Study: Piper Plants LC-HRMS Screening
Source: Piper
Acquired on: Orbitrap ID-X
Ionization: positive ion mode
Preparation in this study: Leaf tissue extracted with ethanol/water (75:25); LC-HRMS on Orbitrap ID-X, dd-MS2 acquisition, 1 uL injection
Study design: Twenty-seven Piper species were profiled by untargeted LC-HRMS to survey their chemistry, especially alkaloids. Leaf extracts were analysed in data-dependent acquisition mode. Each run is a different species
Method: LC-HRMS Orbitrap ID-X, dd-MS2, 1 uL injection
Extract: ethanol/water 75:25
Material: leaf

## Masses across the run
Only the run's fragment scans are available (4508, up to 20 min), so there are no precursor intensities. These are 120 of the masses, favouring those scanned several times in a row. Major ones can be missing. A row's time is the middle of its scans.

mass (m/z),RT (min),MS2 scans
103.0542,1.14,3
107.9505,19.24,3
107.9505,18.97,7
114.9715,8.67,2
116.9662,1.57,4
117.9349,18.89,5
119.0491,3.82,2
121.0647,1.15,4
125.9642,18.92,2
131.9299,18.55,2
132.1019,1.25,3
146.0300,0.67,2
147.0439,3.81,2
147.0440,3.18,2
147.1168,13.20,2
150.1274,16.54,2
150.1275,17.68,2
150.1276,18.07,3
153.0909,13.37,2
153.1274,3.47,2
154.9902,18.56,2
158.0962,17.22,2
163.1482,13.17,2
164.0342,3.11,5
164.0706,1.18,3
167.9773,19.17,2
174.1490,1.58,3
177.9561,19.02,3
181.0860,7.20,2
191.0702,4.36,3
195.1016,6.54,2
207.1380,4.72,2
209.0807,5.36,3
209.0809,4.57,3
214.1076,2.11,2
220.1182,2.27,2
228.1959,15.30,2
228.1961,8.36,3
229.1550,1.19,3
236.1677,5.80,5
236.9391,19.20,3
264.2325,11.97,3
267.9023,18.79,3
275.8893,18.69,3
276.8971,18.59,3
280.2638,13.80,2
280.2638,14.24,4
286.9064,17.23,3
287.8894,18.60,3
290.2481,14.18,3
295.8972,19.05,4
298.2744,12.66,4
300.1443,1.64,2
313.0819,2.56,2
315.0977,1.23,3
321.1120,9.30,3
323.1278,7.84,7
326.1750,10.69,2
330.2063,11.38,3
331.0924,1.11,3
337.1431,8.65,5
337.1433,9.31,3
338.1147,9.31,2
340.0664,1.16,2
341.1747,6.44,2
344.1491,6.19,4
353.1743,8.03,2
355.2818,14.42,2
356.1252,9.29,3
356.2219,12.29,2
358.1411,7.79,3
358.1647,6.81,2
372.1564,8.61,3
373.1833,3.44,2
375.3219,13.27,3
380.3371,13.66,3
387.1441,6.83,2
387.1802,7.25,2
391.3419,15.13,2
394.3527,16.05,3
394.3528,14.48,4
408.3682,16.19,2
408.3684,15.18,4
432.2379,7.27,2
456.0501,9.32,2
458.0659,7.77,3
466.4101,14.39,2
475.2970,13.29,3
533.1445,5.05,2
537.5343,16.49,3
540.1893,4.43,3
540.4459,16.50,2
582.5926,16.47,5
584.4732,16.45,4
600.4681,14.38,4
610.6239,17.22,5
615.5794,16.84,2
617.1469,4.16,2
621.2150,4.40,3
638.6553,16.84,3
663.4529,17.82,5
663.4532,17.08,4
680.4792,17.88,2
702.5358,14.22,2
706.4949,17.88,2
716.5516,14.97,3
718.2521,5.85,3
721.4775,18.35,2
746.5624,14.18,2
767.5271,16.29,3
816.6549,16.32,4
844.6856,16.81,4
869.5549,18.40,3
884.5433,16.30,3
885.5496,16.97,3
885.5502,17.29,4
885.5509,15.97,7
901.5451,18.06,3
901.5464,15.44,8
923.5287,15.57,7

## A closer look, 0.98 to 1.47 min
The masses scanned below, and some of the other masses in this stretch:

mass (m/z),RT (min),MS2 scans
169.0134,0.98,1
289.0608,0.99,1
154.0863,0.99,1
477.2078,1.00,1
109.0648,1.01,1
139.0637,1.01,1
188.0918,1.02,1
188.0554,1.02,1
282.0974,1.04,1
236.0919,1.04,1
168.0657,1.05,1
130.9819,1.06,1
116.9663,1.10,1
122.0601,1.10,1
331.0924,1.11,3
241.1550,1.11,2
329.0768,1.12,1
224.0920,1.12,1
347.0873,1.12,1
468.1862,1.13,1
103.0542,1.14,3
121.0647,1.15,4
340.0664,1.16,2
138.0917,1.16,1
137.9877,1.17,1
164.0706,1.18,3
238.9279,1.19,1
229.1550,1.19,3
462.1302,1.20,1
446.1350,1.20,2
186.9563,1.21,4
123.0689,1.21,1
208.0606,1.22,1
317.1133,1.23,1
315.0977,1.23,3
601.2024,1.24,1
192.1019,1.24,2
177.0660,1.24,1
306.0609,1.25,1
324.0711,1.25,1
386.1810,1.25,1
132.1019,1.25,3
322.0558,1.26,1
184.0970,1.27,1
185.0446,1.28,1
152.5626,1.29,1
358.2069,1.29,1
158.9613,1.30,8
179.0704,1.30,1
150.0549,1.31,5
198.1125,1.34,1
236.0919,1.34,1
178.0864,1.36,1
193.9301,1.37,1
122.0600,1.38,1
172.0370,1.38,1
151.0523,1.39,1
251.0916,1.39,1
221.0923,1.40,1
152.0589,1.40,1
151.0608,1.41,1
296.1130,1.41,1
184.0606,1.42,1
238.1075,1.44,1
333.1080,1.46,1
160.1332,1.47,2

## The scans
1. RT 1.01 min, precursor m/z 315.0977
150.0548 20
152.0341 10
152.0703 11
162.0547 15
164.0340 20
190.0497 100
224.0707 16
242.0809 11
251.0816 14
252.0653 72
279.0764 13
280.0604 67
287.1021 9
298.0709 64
Ion C16H15N2O5+, likely [M+H]+ of C16H14N2O5; structure open. Estimated probability 0.84.
Peaks: 150.0548 = C8H8NO2+ | 152.0341 = C7H6NO3+ | 152.0703 = C8H10NO2+ | 162.0547 = C9H8NO2+ | 164.0340 = C8H6NO3+ | 190.0497 = C10H8NO3+ | 224.0707 = C14H10NO2+ (C2H5NO3 lost) | 242.0809 = C14H12NO3+ (C2H3NO2 lost) | 251.0816 = C15H11N2O2+ (CH2O2 + H2O lost) | 252.0653 = C15H10NO3+ (CH5NO2 lost) | 279.0764 = C16H11N2O3+ (2 H2O lost) | 280.0604 = C16H10NO4+ (H2O + NH3 lost) | 287.1021 = C15H15N2O4+ (CO lost) | 298.0709 = C16H12NO5+ (NH3 lost)
Ranked candidates for C16H14N2O5 [M+H]+: Nc1cc(O)c(O)cc1-c1cocc1-c1cc(O)c(O)cc1N (0.12) | something else (0.88)

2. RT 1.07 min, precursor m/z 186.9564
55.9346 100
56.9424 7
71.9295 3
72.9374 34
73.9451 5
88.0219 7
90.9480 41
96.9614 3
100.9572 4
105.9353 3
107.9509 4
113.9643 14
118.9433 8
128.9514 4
Likely inorganic or metal-containing ion. Estimated probability 0.80.

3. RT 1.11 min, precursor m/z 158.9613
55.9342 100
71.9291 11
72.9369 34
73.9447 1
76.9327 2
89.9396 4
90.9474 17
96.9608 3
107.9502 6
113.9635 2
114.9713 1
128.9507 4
Likely salt cluster ion. Estimated probability 0.80.

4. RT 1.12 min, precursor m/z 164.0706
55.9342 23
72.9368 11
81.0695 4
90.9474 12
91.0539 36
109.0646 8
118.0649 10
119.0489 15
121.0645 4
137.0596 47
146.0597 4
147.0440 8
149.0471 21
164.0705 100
Ion formula C9H10NO2+; adduct and structure open. Estimated probability 0.99.
Peaks: 81.0695 = C6H9+ (C3HNO2 lost) | 91.0539 = C7H7+ (C2H3NO2 lost) | 109.0646 = C7H9O+ (C2HNO lost) | 118.0649 = C8H8N+ (CH2O2 lost) | 119.0489 = C8H7O+ (CH3NO lost) | 121.0645 = C8H9O+ (HNCO lost) | 137.0596 = C8H9O2+ (HCN lost) | 146.0597 = C9H8NO+ (H2O lost) | 147.0440 = C9H7O2+ (NH3 lost) | 149.0471 = C8H7NO2+• | 164.0705 = C9H10NO2+ (precursor)

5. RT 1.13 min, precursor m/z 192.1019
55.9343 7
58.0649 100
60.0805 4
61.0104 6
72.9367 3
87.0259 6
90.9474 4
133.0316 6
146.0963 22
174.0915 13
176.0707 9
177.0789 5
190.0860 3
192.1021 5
Ion formula C11H14NO2+; adduct and structure open. Estimated probability 0.97.
Peaks: 58.0649 = C3H8N+ | 146.0963 = C10H12N+ (CH2O2 lost) | 174.0915 = C11H12NO+ (H2O lost) | 176.0707 = C10H10NO2+ (CH4 lost) | 192.1021 = C11H14NO2+ (precursor)

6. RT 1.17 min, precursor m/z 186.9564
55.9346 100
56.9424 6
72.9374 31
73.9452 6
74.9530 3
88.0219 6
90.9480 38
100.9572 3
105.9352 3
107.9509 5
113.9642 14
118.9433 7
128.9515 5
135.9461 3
Likely inorganic or metal-containing ion. Estimated probability 0.80.

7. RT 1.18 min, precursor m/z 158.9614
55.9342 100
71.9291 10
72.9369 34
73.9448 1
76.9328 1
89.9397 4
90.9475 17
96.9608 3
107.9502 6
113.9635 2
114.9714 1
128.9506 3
Likely salt cluster ion. Estimated probability 0.80.

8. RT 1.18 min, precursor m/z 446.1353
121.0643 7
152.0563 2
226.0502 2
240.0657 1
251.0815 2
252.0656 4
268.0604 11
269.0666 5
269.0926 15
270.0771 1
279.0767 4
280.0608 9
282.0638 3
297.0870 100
Low-mass fragments fit 121.0643 C8H9O+. No formula scored well. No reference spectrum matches.

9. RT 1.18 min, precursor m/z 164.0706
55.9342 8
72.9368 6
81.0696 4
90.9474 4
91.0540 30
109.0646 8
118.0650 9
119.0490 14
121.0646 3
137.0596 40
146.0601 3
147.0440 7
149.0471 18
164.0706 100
Ion formula C9H10NO2+; adduct and structure open. Estimated probability 0.99.
Peaks: 81.0696 = C6H9+ (C3HNO2 lost) | 91.0540 = C7H7+ (C2H3NO2 lost) | 109.0646 = C7H9O+ (C2HNO lost) | 118.0650 = C8H8N+ (CH2O2 lost) | 119.0490 = C8H7O+ (CH3NO lost) | 121.0646 = C8H9O+ (HNCO lost) | 137.0596 = C8H9O2+ (HCN lost) | 146.0601 = C9H8NO+ (H2O lost) | 147.0440 = C9H7O2+ (NH3 lost) | 149.0471 = C8H7NO2+• | 164.0706 = C9H10NO2+ (precursor)

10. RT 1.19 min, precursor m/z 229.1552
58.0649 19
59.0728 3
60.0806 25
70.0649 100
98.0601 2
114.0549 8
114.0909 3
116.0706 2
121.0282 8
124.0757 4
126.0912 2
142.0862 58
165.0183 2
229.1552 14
Tentatively Tmap, CC(C(=O)N1CCCC1C(=O)[O-])[N+](C)(C)C (C11H21N2O3, [M]+). Estimated probability 0.69. Class: Carboxylic acids and derivatives.
Peaks: 58.0649 = C3H8N+ | 60.0806 = C3H10N+ | 70.0649 = C4H8N+ | 114.0549 = C5H8NO2+ | 121.0282 = C7H5O2+ | 142.0862 = C7H12NO2+ (C4H9NO lost) | 229.1552 = C11H21N2O3+ (precursor)
Ranked candidates for C11H20N2O3 [M]+: Tmap, CC(C(=O)N1CCCC1C(=O)[O-])[N+](C)(C)C (0.69) | something else (0.31)

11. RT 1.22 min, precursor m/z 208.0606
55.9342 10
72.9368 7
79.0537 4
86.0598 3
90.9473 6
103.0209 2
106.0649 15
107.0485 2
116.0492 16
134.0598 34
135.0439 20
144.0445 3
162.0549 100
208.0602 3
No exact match. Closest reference: 1,5-isoquinolinediol, O=c1[nH]ccc2c(O)cccc12 ([M+H]+ 162.0550), shifted by +46.0055 (+CH2O2). Formula C10H9NO4, [M+H]+. The scaffold is a hypothesis.
Peaks: 79.0537 = C6H7+ | 106.0649 = C7H8N+ | 107.0485 = C7H7O+ | 116.0492 = C8H6N+ (C2H4O4 lost) | 134.0598 = C8H8NO+ (C2H2O3 lost) | 135.0439 = C8H7O2+ (C2H3NO2 lost) | 144.0445 = C9H6NO+ (CH2O2 + H2O lost) | 162.0549 = C9H8NO2+ (CH2O2 lost) | 208.0602 = C10H10NO4+ (precursor)

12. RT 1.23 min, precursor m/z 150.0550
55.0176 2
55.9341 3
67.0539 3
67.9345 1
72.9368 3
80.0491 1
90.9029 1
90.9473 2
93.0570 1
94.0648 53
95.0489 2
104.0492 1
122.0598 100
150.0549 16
Ion formula C8H8NO2+; adduct and structure open. Estimated probability 1.00.
Peaks: 94.0648 = C6H8N+ (C2O2 lost) | 122.0598 = C7H8NO+ (CO lost) | 150.0549 = C8H8NO2+ (precursor)

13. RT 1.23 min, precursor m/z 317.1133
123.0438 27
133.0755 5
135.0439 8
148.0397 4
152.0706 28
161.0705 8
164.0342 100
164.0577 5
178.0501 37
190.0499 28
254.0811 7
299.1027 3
Tentative composition C16H17N2O5+. Estimated probability 0.83.
Peaks: 123.0438 = C7H7O2+ | 133.0755 = C8H9N2+ | 135.0439 = C8H7O2+ | 148.0397 = C8H6NO2+ | 152.0706 = C8H10NO2+ | 161.0705 = C9H9N2O+ | 164.0342 = C8H6NO3+ | 178.0501 = C9H8NO3+ | 190.0499 = C10H8NO3+ | 254.0811 = C15H12NO3+ (CH5NO2 lost)

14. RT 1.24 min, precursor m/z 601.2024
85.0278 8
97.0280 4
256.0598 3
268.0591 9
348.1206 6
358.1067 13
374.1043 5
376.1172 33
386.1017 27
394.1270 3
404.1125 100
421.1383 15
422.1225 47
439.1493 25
Mass differences fit C6H10O5 to 439.1493, C6H12O6 to 421.1383. Low-mass fragments fit 85.0278 C4H5O2+. No formula scored well. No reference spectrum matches.

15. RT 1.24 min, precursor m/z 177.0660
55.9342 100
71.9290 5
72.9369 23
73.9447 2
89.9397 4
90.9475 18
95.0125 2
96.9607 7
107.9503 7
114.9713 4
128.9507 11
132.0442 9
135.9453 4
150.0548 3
Tentative composition C9H9N2O2+. This ion alone may not settle the call. Much of the strong signal is not assigned to this ion.

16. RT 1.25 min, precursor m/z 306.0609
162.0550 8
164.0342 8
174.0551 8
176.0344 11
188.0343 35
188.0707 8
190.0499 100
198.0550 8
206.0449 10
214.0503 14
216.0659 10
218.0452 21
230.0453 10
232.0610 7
Tentative composition C14H12NO7+. Estimated probability 0.54.
Peaks: 162.0550 = C9H8NO2+ | 164.0342 = C8H6NO3+ | 174.0551 = C10H8NO2+ | 176.0344 = C9H6NO3+ | 188.0343 = C10H6NO3+ | 188.0707 = C11H10NO2+ | 190.0499 = C10H8NO3+ | 198.0550 = C12H8NO2+ | 206.0449 = C10H8NO4+ | 214.0503 = C12H8NO3+ (C2H4O4 lost) | 216.0659 = C12H10NO3+ (C2H2O4 lost) | 218.0452 = C11H8NO4+ (C3H4O3 lost) | 230.0453 = C12H8NO4+ (C2H4O3 lost) | 232.0610 = C12H10NO4+ (C2H2O3 lost)

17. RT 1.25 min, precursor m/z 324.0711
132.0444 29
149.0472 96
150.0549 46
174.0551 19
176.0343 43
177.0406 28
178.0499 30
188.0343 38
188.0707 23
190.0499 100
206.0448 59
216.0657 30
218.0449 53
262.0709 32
Ion C14H14NO8+, likely [M+H]+ of C14H13NO8; structure open. Estimated probability 0.73.
Peaks: 132.0444 = C8H6NO+ | 149.0472 = C8H7NO2+• | 150.0549 = C8H8NO2+ | 174.0551 = C10H8NO2+ | 176.0343 = C9H6NO3+ | 178.0499 = C9H8NO3+ | 188.0343 = C10H6NO3+ | 188.0707 = C11H10NO2+ | 190.0499 = C10H8NO3+ | 206.0448 = C10H8NO4+ | 216.0657 = C12H10NO3+ | 218.0449 = C11H8NO4+ | 262.0709 = C13H12NO5+ (CH2O3 lost)

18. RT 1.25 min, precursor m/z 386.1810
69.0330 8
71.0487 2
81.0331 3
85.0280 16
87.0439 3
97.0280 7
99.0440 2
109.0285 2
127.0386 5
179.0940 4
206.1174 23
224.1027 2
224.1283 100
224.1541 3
Ion C18H28NO8+, likely [M+H]+ of C18H27NO8; structure open. Estimated probability 0.96.
Peaks: 69.0330 = C4H5O+ | 85.0280 = C4H5O2+ | 97.0280 = C5H5O2+ | 127.0386 = C6H7O3+ | 206.1174 = C12H16NO2+ | 224.1283 = C12H18NO3+

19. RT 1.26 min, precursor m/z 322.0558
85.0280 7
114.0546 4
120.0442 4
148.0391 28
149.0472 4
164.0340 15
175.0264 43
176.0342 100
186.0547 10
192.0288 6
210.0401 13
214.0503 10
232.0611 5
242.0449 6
The ion is best explained as C14H12NO8+.
Peaks: 85.0280 = C4H5O2+ | 148.0391 = C8H6NO2+ | 164.0340 = C8H6NO3+ | 175.0264 = C9H5NO3+• | 176.0342 = C9H6NO3+ | 186.0547 = C11H8NO2+ | 192.0288 = C9H6NO4+ | 210.0401 = C9H8NO5+ | 214.0503 = C12H8NO3+ | 242.0449 = C13H8NO4+ (CH4O4 lost)

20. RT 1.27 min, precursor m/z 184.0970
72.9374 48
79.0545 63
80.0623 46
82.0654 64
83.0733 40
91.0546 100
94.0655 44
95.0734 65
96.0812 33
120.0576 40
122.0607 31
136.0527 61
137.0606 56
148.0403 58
Ion C9H14NO3+, likely [M+H]+ of C9H13NO3; structure open. Estimated probability 0.76.
Peaks: 79.0545 = C6H7+ | 82.0654 = C5H8N+ | 91.0546 = C7H7+ (C2H7NO3 lost) | 94.0655 = C6H8N+ (C3H6O3 lost) | 96.0812 = C6H10N+ (C3H4O3 lost) | 120.0576 = C8H8O+• | 122.0607 = C7H8NO+ (C2H6O2 lost)

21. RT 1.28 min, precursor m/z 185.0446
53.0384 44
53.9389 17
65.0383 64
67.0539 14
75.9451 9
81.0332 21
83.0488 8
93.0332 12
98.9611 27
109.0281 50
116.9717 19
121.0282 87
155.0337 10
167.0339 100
Ion C8H9O5+, likely [M+H]+ of C8H8O5; structure open. Estimated probability 0.85.
Peaks: 53.0384 = C4H5+ | 65.0383 = C5H5+ | 67.0539 = C5H7+ | 81.0332 = C5H5O+ | 83.0488 = C5H7O+ | 93.0332 = C6H5O+ (C2H4O4 lost) | 109.0281 = C6H5O2+ (C2H4O3 lost) | 121.0282 = C7H5O2+ (CH2O2 + H2O lost) | 155.0337 = C7H7O4+ (CH2O lost) | 167.0339 = C8H7O4+ (H2O lost)

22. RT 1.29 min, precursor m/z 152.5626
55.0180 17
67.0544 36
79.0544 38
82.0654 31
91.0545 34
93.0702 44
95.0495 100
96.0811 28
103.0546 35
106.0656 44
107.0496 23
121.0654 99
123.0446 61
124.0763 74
No formula scored well. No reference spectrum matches.

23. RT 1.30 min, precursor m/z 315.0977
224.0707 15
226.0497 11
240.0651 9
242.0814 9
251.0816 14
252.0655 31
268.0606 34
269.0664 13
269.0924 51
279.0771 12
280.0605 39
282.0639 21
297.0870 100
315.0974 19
Ion C16H15N2O5+, likely [M+H]+ of C16H14N2O5; structure open. Estimated probability 0.95.
Peaks: 224.0707 = C14H10NO2+ (C2H5NO3 lost) | 226.0497 = C13H8NO3+ (C3H7NO2 lost) | 240.0651 = C14H10NO3+ (C2H5NO2 lost) | 242.0814 = C14H12NO3+ (C2H3NO2 lost) | 251.0816 = C15H11N2O2+ (CH2O2 + H2O lost) | 252.0655 = C15H10NO3+ (CH5NO2 lost) | 268.0606 = C15H10NO4+ (CH5NO lost) | 269.0924 = C15H13N2O3+ (CH2O2 lost) | 280.0605 = C16H10NO4+ (H2O + NH3 lost) | 282.0639 = C15H10N2O4+• | 297.0870 = C16H13N2O4+ (H2O lost) | 315.0974 = C16H15N2O5+ (precursor)

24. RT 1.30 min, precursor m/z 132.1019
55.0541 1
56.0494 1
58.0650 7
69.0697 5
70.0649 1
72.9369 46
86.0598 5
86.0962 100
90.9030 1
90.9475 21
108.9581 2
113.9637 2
Ion C6H14NO2+, likely [M+H]+ of C6H13NO2; structure open. Estimated probability 0.97. Class: Carboxylic acids and derivatives.
Peaks: 58.0650 = C3H8N+ (C3H6O2 lost) | 69.0697 = C5H9+ (CH5NO2 lost) | 86.0598 = C4H8NO+ (C2H6O lost) | 86.0962 = C5H12N+ (CH2O2 lost)
Ranked candidates for C6H13NO2 [M+H]+: Leucine, CC(C)CC(N)C(=O)O (0.32) | Isoleucine, CCC(C)C(N)C(=O)O (0.14) | something else (0.54)

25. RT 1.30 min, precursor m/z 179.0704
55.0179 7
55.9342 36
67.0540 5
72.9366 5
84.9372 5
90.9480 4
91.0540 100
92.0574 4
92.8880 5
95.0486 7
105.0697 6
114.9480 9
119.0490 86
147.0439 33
Ion formula C10H11O3+; adduct and structure open. Estimated probability 1.00.
Peaks: 55.0179 = C3H3O+ | 67.0540 = C5H7+ | 91.0540 = C7H7+ (C3H4O3 lost) | 95.0486 = C6H7O+ (C4H4O2 lost) | 105.0697 = C8H9+ (C2H2O3 lost) | 119.0490 = C8H7O+ (C2H4O2 lost) | 147.0439 = C9H7O2+ (CH4O lost)
Ranked candidates for C10H10O3 [M+H]+: Coniferyl aldehyde, COc1cc(C=CC=O)ccc1O (0.06) | CC=CC1=CC(=O)C(OC)=CC1=O (in silico) (0.05) | something else (0.89)

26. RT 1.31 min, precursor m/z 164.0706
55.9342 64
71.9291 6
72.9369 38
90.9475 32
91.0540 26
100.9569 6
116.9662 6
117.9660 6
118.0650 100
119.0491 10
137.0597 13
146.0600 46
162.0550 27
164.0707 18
Ion formula C9H10NO2+; adduct and structure open. Estimated probability 1.00.
Peaks: 91.0540 = C7H7+ (C2H3NO2 lost) | 118.0650 = C8H8N+ (CH2O2 lost) | 119.0491 = C8H7O+ (CH3NO lost) | 137.0597 = C8H9O2+ (HCN lost) | 146.0600 = C9H8NO+ (H2O lost) | 164.0707 = C9H10NO2+ (precursor)
Ranked candidates for C9H9NO2 [M+H]+: 3,4-dihydroisoquinoline-6,7-diol, Oc1cc2c(cc1O)CCN=C2 (0.16) | 3,4-dihydroisoquinoline-7,8-diol, Oc1ccc2c(c1O)C=NCC2 (0.07) | something else (0.77)

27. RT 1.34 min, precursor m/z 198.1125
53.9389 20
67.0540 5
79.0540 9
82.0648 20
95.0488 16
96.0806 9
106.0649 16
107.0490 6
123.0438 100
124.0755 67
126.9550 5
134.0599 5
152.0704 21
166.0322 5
Ion C10H16NO3+, likely [M+H]+ of C10H15NO3; structure open. Estimated probability 0.98.
Peaks: 67.0540 = C5H7+ | 79.0540 = C6H7+ | 82.0648 = C5H8N+ | 95.0488 = C6H7O+ | 96.0806 = C6H10N+ | 106.0649 = C7H8N+ (C3H8O3 lost) | 107.0490 = C7H7O+ (C3H9NO2 lost) | 123.0438 = C7H7O2+ (C3H9NO lost) | 124.0755 = C7H10NO+ (C3H6O2 lost) | 134.0599 = C8H8NO+ | 152.0704 = C8H10NO2+ (C2H6O lost)

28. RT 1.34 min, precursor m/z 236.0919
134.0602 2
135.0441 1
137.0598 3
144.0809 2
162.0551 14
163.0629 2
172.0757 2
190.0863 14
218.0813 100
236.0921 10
Ion C12H14NO4+, likely [M+H]+ of C12H13NO4; structure open. Estimated probability 0.79.
Peaks: 162.0551 = C9H8NO2+ (C3H6O2 lost) | 190.0863 = C11H12NO2+ (CH2O2 lost) | 218.0813 = C12H12NO3+ (H2O lost) | 236.0921 = C12H14NO4+ (precursor)

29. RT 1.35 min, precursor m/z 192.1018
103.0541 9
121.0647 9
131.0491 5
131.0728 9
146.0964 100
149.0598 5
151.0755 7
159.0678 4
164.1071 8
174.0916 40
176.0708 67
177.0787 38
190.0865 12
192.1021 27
Ion formula C11H14NO2+; adduct and structure open. Estimated probability 0.98.
Peaks: 103.0541 = C8H7+ (C3H7NO2 lost) | 121.0647 = C8H9O+ (C3H5NO lost) | 131.0491 = C9H7O+ (C2H7NO lost) | 146.0964 = C10H12N+ (CH2O2 lost) | 149.0598 = C9H9O2+ (C2H5N lost) | 151.0755 = C9H11O2+ (C2H3N lost) | 164.1071 = C10H14NO+ (CO lost) | 174.0916 = C11H12NO+ (H2O lost) | 176.0708 = C10H10NO2+ (CH4 lost) | 177.0787 = C10H11NO2+• | 192.1021 = C11H14NO2+ (precursor)

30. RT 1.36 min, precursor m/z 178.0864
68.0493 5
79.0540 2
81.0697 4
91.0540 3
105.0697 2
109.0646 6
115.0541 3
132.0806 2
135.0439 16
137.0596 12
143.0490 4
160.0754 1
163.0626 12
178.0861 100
Ion formula C10H12NO2+; adduct and structure open. Estimated probability 1.00.
Peaks: 68.0493 = C4H6N+ | 79.0540 = C6H7+ (C4H5NO2 lost) | 81.0697 = C6H9+ (C4H3NO2 lost) | 91.0540 = C7H7+ (C3H5NO2 lost) | 105.0697 = C8H9+ (C2H3NO2 lost) | 109.0646 = C7H9O+ (C3H3NO lost) | 115.0541 = C9H7+ (CH5NO2 lost) | 132.0806 = C9H10N+ (CH2O2 lost) | 135.0439 = C8H7O2+ (C2H5N lost) | 137.0596 = C8H9O2+ (C2H3N lost) | 143.0490 = C10H7O+ (H2O + NH3 lost) | 160.0754 = C10H10NO+ (H2O lost) | 163.0626 = C9H9NO2+• | 178.0861 = C10H12NO2+ (precursor)

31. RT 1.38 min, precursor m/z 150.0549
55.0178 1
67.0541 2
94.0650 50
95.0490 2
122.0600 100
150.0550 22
Ion formula C8H8NO2+; adduct and structure open. Estimated probability 1.00.
Peaks: 94.0650 = C6H8N+ (C2O2 lost) | 122.0600 = C7H8NO+ (CO lost) | 150.0550 = C8H8NO2+ (precursor)

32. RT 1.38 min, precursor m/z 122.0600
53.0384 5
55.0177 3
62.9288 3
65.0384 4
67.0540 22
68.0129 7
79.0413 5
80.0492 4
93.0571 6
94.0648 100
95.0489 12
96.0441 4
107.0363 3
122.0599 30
Ion formula C7H8NO+; adduct and structure open. Estimated probability 1.00.
Peaks: 53.0384 = C4H5+ (C3H3NO lost) | 65.0384 = C5H5+ (C2H3NO lost) | 67.0540 = C5H7+ (C2HNO lost) | 68.0129 = C3H2NO+ (C4H6 lost) | 80.0492 = C5H6N+ (C2H2O lost) | 94.0648 = C6H8N+ (CO lost) | 95.0489 = C6H7O+ (HCN lost) | 122.0599 = C7H8NO+ (precursor)

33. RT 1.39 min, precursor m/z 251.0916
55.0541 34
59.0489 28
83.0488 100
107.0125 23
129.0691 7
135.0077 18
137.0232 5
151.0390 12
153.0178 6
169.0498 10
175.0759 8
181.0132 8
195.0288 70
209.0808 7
Ion C13H15O5+, likely [M+H]+ of C13H14O5; structure open. Estimated probability 0.95.
Peaks: 55.0541 = C4H7+ | 59.0489 = C3H7O+ | 83.0488 = C5H7O+ | 129.0691 = C10H9+ | 137.0232 = C7H5O3+ | 151.0390 = C8H7O3+ | 153.0178 = C7H5O4+ (C6H10O lost) | 169.0498 = C8H9O4+ (C5H6O lost) | 175.0759 = C11H11O2+ (C2H4O3 lost) | 181.0132 = C8H5O5+ (C5H10 lost) | 195.0288 = C9H7O5+ (C4H8 lost) | 209.0808 = C11H13O4+ (C2H2O lost)
Ranked candidates for C13H14O5 [M+H]+: Cyclolanceaefolic acid methyl ester, COC(=O)c1cc(O)c2c(c1)C(=O)CC(C)(C)O2 (0.17) | lanceaefolic acid methyl ester, COC(=O)c1cc(O)c(O)c(C(=O)C=C(C)C)c1 (0.09) | COC(=O)c1cc(O)cc2c1C(=O)CC(C)(C)O2 (0.08) | something else (0.66)

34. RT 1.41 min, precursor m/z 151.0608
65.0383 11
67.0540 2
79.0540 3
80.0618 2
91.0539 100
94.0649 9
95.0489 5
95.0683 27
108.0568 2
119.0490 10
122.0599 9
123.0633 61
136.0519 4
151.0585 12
Low-mass fragments fit 122.0599 C7H8NO+, 95.0489 C6H7O+, 94.0649 C6H8N+, 91.0539 C7H7+. No formula scored well. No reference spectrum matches.

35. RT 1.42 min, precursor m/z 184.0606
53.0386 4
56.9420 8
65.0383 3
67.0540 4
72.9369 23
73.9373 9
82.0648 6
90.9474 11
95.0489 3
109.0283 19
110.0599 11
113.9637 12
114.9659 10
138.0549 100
Ion formula C8H10NO4+; adduct and structure open. Estimated probability 1.00.
Peaks: 53.0386 = C4H5+ | 67.0540 = C5H7+ | 82.0648 = C5H8N+ | 109.0283 = C6H5O2+ (C2H5NO2 lost) | 110.0599 = C6H8NO+ (C2H2O3 lost) | 138.0549 = C7H8NO2+ (CH2O2 lost)
Ranked candidates for C8H9NO4 [M+H]+: 2-(4-methyl-2,6-dioxo-3H-pyridin-1-yl)acetic acid, CC1=CC(=O)N(CC(=O)O)C(=O)C1 (0.14) | something else (0.86)

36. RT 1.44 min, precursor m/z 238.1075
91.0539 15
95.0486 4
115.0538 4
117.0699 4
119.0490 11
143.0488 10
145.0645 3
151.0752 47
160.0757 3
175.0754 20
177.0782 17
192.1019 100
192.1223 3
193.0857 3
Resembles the [M+H]+ spectrum of 3-Methyl-L-phenylalanine (Cc1cccc(CC(N)C(=O)O)c1, m/z 180.1019); the precursor differs by +C2H2O2. That gives C12H15NO4 ([M+H]+). Treat the relationship as a lead only.
Peaks: 91.0539 = C7H7+ | 95.0486 = C6H7O+ | 115.0538 = C9H7+ | 117.0699 = C9H9+ | 145.0645 = C10H9O+ (C2H7NO3 lost) | 151.0752 = C9H11O2+ (C3H5NO2 lost) | 175.0754 = C11H11O2+ (CH5NO2 lost) | 177.0782 = C10H11NO2+• | 192.1019 = C11H14NO2+ (CH2O2 lost)

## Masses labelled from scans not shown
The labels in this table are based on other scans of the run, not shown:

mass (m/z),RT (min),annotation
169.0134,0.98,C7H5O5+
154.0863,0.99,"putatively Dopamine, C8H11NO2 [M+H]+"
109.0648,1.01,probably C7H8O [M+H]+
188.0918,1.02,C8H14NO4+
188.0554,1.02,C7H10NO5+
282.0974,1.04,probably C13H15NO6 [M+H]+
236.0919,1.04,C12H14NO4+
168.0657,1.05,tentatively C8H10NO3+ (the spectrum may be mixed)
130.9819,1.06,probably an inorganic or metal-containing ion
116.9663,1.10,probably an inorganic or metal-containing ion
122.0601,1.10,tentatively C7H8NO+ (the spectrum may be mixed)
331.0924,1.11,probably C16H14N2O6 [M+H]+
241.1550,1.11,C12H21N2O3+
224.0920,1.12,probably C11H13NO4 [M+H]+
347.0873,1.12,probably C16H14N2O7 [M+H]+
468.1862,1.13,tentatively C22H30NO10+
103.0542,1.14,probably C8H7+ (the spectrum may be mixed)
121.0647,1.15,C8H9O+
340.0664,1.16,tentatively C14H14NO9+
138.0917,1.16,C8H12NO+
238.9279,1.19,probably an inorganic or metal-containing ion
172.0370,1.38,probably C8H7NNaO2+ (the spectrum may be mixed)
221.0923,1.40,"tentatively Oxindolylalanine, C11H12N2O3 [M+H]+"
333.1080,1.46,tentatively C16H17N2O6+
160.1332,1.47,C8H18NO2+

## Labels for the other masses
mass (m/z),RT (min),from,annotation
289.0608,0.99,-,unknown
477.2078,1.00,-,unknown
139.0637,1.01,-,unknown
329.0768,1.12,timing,probably [M+H-H2O]+ of the molecule that gives 347.0873 (C16H14N2O7)
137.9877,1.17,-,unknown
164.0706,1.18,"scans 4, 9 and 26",C9H10NO2+
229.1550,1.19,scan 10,"tentatively Tmap, C11H21N2O3 [M]+"
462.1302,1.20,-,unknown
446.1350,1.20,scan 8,unknown
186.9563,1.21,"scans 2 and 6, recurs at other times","probably an inorganic or metal-containing ion (perhaps background, or a peak's tail)"
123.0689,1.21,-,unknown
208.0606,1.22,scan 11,probably C10H9NO4 [M+H]+
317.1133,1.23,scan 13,tentatively C16H17N2O5+
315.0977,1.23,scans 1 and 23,probably C16H14N2O5 [M+H]+
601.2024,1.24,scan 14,unknown
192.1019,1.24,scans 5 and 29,C11H14NO2+
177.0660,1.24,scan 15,tentatively C9H9N2O2+ (the spectrum may be mixed)
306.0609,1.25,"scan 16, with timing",probably [M+H-H2O]+ of the molecule that gives 324.0711 (C14H13NO8)
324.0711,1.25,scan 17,probably C14H13NO8 [M+H]+
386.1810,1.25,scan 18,probably C18H27NO8 [M+H]+
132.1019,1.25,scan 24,probably C6H13NO2 [M+H]+
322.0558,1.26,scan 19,C14H12NO8+
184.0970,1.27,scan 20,probably C9H13NO3 [M+H]+
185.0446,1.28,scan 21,probably C8H8O5 [M+H]+
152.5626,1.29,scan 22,unknown
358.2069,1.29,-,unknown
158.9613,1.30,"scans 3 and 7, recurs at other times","probably a salt cluster ion (perhaps background, or a peak's tail)"
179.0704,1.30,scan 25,C10H11O3+
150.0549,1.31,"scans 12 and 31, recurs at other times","C8H8NO2+ (perhaps background, or a peak's tail)"
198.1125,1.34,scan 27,probably C10H15NO3 [M+H]+
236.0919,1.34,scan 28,probably C12H13NO4 [M+H]+
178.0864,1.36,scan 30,C10H12NO2+
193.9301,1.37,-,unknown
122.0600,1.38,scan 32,C7H8NO+
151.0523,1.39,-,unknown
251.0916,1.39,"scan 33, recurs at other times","probably C13H14O5 [M+H]+ (perhaps background, or a peak's tail)"
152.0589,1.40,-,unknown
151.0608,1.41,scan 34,unknown
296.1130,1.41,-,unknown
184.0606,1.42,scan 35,C8H10NO4+
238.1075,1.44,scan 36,probably C12H15NO4 [M+H]+

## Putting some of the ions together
- At 1.12 min, 2 masses probably come from one molecule, C16H14N2O7: 347.0873 [M+H]+ and 329.0768 [M+H-H2O]+.
- At 1.25 min, 2 masses probably come from one molecule, C14H13NO8: 324.0711 [M+H]+ and 306.0609 [M+H-H2O]+.